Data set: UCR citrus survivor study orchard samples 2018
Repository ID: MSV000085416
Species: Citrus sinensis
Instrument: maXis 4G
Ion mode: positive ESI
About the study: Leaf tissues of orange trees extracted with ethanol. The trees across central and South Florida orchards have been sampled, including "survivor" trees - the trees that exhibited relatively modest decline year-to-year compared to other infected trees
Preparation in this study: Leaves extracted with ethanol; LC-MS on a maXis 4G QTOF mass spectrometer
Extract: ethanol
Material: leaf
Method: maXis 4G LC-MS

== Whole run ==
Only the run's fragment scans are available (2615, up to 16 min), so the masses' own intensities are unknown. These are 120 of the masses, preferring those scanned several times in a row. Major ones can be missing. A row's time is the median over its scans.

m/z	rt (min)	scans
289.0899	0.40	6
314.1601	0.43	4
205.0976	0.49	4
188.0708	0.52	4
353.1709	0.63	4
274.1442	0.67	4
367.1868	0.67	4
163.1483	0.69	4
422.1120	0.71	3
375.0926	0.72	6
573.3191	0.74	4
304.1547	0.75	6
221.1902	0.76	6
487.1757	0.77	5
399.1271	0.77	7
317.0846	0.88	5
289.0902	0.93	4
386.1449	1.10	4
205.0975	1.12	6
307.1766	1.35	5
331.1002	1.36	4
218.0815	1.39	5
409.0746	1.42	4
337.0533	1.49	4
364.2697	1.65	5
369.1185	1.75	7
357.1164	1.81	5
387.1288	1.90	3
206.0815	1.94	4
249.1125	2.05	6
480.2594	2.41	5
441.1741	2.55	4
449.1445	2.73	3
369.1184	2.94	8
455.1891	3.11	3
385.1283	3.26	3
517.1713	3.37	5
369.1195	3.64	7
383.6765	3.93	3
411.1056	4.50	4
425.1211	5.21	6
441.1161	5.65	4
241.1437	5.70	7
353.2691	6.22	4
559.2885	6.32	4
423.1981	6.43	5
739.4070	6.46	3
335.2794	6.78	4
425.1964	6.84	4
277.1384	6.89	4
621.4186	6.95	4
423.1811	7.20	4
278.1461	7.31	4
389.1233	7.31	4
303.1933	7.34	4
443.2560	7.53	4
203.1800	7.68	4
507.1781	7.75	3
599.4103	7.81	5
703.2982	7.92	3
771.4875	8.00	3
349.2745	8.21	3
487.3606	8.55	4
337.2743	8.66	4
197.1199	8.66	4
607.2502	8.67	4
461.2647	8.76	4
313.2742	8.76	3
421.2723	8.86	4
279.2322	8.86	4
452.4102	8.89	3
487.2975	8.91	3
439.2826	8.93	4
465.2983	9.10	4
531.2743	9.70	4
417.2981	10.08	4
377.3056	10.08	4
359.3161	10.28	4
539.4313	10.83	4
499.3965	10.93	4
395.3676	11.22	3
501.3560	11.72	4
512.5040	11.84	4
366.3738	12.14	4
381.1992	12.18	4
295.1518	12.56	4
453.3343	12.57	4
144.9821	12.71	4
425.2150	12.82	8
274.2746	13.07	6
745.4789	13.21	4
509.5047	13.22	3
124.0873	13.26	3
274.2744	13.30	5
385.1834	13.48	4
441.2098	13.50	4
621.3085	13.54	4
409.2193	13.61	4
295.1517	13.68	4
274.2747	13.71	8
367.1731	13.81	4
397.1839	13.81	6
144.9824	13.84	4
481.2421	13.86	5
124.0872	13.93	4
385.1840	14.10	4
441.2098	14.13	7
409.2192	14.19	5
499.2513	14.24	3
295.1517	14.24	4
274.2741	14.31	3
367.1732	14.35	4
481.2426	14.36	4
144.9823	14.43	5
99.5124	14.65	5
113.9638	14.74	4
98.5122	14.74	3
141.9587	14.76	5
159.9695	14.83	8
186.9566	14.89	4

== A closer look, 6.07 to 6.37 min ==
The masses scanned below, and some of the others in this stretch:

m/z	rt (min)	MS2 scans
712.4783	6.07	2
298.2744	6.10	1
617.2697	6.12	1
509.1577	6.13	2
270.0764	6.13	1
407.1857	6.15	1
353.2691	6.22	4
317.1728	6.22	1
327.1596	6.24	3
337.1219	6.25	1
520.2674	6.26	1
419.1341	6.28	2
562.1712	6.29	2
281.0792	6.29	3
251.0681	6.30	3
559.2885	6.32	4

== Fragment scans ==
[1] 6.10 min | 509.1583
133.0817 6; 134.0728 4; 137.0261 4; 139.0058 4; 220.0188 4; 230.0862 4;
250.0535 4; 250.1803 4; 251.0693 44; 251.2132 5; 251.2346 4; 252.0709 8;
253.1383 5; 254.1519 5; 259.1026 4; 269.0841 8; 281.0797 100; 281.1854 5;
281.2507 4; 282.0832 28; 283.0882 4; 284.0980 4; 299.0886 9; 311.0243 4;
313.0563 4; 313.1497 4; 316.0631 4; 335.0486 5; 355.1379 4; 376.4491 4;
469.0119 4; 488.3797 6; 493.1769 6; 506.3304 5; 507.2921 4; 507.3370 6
The ion is C29H26NaO7+. A better scan would help confirm this.

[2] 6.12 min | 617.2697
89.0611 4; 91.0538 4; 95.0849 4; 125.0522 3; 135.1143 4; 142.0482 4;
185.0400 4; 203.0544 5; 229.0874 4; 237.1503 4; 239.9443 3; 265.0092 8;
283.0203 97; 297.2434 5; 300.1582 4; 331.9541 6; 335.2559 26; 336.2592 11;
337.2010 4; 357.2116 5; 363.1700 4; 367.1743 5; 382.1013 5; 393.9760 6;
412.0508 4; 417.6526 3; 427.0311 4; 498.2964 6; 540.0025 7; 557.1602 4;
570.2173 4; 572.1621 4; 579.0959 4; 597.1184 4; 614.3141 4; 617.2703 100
Tentatively the lipid LPI 18:3 (C27H47O12P, [M+Na]+).
Peak assignments: 95.0849 = C7H11+; 203.0544 = C8H11O6+; 265.0092 = C6H11NaO8P+; 297.2434 = C18H33O3+; 335.2559 = C19H36NaO3+; 337.2010 = C19H29O5+; 357.2116 = C15H33O9+; 367.1743 = C19H27O7+; 617.2703 = C27H47NaO12P+ precursor

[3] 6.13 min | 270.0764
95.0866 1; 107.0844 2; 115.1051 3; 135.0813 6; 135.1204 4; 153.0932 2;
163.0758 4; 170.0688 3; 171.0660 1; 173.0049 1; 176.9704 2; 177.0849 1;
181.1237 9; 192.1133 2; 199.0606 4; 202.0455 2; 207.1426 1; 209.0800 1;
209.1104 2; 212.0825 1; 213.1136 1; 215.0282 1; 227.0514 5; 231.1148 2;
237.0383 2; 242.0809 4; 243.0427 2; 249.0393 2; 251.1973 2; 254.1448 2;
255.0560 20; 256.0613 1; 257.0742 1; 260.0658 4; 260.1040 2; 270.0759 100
Best ion formula, uncertain: C15H12NO4+. A better scan would help confirm this.

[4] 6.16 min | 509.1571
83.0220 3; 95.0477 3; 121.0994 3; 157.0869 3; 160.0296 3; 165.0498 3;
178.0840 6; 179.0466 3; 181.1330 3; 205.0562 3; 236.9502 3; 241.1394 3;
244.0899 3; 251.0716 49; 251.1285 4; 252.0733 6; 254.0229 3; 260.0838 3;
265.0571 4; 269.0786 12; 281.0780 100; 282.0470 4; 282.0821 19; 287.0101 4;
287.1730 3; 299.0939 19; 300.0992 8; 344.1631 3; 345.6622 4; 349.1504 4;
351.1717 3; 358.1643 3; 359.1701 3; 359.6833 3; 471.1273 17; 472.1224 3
Ion C29H26NaO7+, likely [M+Na]+ of C29H26O7; structure open. A better scan would help confirm this.
Peak assignments: 269.0786 = C14H14NaO4+; 281.0780 = C15H14NaO4+

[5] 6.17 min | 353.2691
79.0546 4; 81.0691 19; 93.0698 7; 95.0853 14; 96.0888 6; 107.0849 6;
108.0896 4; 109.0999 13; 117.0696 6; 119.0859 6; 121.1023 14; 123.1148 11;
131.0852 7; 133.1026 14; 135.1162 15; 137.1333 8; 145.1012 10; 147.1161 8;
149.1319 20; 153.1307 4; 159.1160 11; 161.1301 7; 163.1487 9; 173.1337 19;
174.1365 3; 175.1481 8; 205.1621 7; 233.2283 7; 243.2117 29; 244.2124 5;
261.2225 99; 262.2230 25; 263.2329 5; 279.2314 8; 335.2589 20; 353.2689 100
The ion is C21H37O4+.

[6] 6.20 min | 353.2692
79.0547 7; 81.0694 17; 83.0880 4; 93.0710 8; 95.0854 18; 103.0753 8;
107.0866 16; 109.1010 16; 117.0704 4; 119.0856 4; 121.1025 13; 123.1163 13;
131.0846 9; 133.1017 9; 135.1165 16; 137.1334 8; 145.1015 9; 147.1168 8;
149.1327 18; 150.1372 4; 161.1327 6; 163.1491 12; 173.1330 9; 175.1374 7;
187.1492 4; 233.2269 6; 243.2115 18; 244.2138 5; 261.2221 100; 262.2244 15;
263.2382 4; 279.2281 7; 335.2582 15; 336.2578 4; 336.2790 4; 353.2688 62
The ion is C21H37O4+. Likely class: Fatty Acyls.
Peak assignments: 79.0547 = C6H7+; 81.0694 = C6H9+; 95.0854 = C7H11+; 103.0753 = C5H11O2+; 109.1010 = C8H13+; 117.0704 = C9H9+; 119.0856 = C9H11+; 123.1163 = C9H15+; 131.0846 = C10H11+; 133.1017 = C10H13+; 135.1165 = C10H15+; 137.1334 = C10H17+; 145.1015 = C11H13+; 147.1168 = C11H15+; 149.1327 = C11H17+; 161.1327 = C12H17+ loss of C9H20O4; 163.1491 = C12H19+ loss of C9H18O4; 173.1330 = C13H17+; 233.2269 = C17H29+ loss of C4H8O4; 243.2115 = C18H27+; 261.2221 = C18H29O+ loss of C3H8O3; 335.2582 = C21H35O3+ loss of H2O; 353.2688 = C21H37O4+ precursor

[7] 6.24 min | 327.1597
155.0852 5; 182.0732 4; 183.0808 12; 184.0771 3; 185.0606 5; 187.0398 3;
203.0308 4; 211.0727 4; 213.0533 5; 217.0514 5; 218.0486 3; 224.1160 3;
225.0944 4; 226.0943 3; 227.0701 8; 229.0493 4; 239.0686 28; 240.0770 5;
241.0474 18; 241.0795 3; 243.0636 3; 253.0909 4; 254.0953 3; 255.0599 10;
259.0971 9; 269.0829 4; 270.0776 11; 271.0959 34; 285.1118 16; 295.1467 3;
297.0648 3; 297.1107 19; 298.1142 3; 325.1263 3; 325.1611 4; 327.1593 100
Ion C20H23O4+, likely [M+H]+ of C20H22O4; structure open.

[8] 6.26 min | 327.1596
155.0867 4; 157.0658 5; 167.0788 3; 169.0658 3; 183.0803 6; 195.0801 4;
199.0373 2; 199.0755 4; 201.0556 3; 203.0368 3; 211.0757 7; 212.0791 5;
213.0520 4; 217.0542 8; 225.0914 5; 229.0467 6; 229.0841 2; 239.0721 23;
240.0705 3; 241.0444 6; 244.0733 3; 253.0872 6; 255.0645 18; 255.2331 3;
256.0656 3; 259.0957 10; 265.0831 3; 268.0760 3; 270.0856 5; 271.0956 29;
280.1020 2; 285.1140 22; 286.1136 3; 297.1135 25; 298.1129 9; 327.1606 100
The ion is C20H23O4+. A better scan would help confirm this.

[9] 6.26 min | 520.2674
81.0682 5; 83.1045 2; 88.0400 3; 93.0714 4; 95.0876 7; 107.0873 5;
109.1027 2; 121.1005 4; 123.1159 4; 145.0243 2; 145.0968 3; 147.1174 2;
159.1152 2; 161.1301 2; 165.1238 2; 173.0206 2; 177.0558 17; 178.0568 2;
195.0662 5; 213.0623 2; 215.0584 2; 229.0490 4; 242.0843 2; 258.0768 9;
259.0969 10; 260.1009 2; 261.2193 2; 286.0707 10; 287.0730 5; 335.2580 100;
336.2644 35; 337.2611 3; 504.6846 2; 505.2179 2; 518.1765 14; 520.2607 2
Probably LPS 18:3, C24H42NO9P, as [M+H]+.
Peak assignments: 229.0490 = C13H9O4+; 258.0768 = C14H12NO4+; 259.0969 = C15H15O4+; 286.0707 = C15H12NO5+; 335.2580 = C21H35O3+ loss of C3H8NO6P

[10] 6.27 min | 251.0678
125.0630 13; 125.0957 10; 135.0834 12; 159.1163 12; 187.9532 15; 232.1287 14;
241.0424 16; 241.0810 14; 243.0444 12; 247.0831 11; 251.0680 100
The ion is C14H12NaO3+. Another ion of the same compound would help confirm this.

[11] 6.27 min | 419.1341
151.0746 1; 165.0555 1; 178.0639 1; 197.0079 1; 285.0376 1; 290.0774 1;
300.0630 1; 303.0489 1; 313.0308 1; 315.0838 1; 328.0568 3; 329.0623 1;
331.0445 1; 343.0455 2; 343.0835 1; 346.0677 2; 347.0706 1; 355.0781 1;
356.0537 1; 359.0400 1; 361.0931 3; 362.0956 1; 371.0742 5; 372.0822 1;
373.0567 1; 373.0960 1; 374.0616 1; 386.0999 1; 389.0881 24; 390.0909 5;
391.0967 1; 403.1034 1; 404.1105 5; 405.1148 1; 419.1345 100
[M+H]+ of C21H22O9; a weak lead is 7-Hydroxy-3,3',4',5,6,8-hexamethoxyflavone, COc1ccc(-c2oc3c(OC)c(O)c(OC)c(OC)c3c(=O)c2OC)cc1OC or something close to it. Likely class: Flavonoids.
Peak assignments: 328.0568 = C17H12O7+•; 331.0445 = C16H11O8+ loss of C5H12O; 361.0931 = C18H17O8+ loss of C3H6O; 389.0881 = C19H17O9+ loss of C2H6; 403.1034 = C20H19O9+ loss of CH4; 404.1105 = C20H20O9+•; 419.1345 = C21H23O9+ precursor

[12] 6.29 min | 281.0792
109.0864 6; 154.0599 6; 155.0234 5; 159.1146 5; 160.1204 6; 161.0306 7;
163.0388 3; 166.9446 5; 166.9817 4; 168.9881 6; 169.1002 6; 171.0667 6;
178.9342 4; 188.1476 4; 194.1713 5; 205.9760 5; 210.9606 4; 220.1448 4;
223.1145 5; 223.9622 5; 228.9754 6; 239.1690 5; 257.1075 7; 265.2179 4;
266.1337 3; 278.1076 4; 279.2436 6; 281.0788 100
Best ion formula, uncertain: C15H14NaO4+. A better scan would help confirm this.

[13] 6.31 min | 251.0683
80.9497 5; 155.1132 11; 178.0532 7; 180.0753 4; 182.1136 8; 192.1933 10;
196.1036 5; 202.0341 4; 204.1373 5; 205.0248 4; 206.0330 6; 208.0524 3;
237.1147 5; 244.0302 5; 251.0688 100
The ion is C14H12NaO3+. Another ion of the same compound would help confirm this.

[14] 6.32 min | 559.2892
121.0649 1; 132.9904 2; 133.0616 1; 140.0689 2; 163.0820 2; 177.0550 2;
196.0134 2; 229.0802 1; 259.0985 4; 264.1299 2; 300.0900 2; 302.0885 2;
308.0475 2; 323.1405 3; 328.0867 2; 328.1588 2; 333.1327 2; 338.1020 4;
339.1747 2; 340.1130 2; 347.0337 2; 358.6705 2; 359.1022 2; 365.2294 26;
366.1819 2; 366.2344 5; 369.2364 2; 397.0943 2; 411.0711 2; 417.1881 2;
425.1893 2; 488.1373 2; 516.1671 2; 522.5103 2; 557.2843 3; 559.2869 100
Best ion formula, uncertain: C29H44NaO9+. A better scan would help confirm this.
Chance of each structure for C29H44O9 [M+Na]+: 10% CCC(C)C(=O)OC1CCC2(CO2)C2(COC(C)=O)C(OC(C)=O)CC(C)C(C)(C3CC4CCOC4O3)C12; 7% Ajubractin C, CCC(C)C(=O)OC1CCC2C(C)(C3CC4CCOC4O3)C(C)CC(OC(C)=O)C2(COC(C)=O)C12CO2; 83% something else
Peak assignments: 121.0649 = C8H9O+; 133.0616 = C7H10NaO+; 177.0550 = C10H9O3+; 333.1327 = C18H21O6+; 365.2294 = C19H34NaO5+ loss of C10H10O4; 417.1881 = C21H30NaO7+ loss of C8H14O2

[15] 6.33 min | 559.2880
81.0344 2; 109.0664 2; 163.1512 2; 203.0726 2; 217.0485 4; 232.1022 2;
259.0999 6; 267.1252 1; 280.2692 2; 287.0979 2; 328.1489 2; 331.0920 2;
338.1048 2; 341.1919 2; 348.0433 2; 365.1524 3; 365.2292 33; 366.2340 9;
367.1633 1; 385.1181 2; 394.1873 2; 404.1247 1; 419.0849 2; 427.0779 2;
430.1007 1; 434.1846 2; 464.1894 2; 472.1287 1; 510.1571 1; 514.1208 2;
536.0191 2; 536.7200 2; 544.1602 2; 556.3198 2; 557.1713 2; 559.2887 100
Best ion formula, uncertain: C29H44NaO9+. A better scan would help confirm this.
Chance of each structure for C29H44O9 [M+Na]+: 10% CCC(C)C(=O)OC1CCC2(CO2)C2(COC(C)=O)C(OC(C)=O)CC(C)C(C)(C3CC4CCOC4O3)C12; 7% Ajubractin C, CCC(C)C(=O)OC1CCC2C(C)(C3CC4CCOC4O3)C(C)CC(OC(C)=O)C2(COC(C)=O)C12CO2; 83% something else
Peak assignments: 81.0344 = C5H5O+; 365.2292 = C19H34NaO5+ loss of C10H10O4; 559.2887 = C29H44NaO9+ precursor

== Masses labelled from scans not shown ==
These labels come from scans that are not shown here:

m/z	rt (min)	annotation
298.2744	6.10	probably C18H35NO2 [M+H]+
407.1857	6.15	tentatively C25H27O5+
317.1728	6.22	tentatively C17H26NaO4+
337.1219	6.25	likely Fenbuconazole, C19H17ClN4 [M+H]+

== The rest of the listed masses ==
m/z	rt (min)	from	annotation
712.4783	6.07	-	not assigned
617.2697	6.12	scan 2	tentatively LPI 18:3, C27H47O12P [M+Na]+
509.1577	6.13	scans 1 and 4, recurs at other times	probably C29H26O7 [M+Na]+ (perhaps background, or a peak's tail)
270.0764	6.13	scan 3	tentatively C15H12NO4+
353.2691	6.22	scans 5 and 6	probably C21H37O4+
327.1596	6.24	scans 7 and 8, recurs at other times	probably C20H22O4 [M+H]+ (perhaps background, or a peak's tail)
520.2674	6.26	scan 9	likely LPS 18:3, C24H42NO9P [M+H]+
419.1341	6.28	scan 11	tentatively 7-Hydroxy-3,3',4',5,6,8-hexamethoxyflavone or an isomer, C21H22O9 [M+H]+
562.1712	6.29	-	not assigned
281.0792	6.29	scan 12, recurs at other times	tentatively C15H14NaO4+ (perhaps background, or a peak's tail)
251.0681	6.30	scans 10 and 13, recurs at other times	probably C14H12NaO3+ (perhaps background, or a peak's tail)
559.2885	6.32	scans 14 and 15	tentatively C29H44NaO9+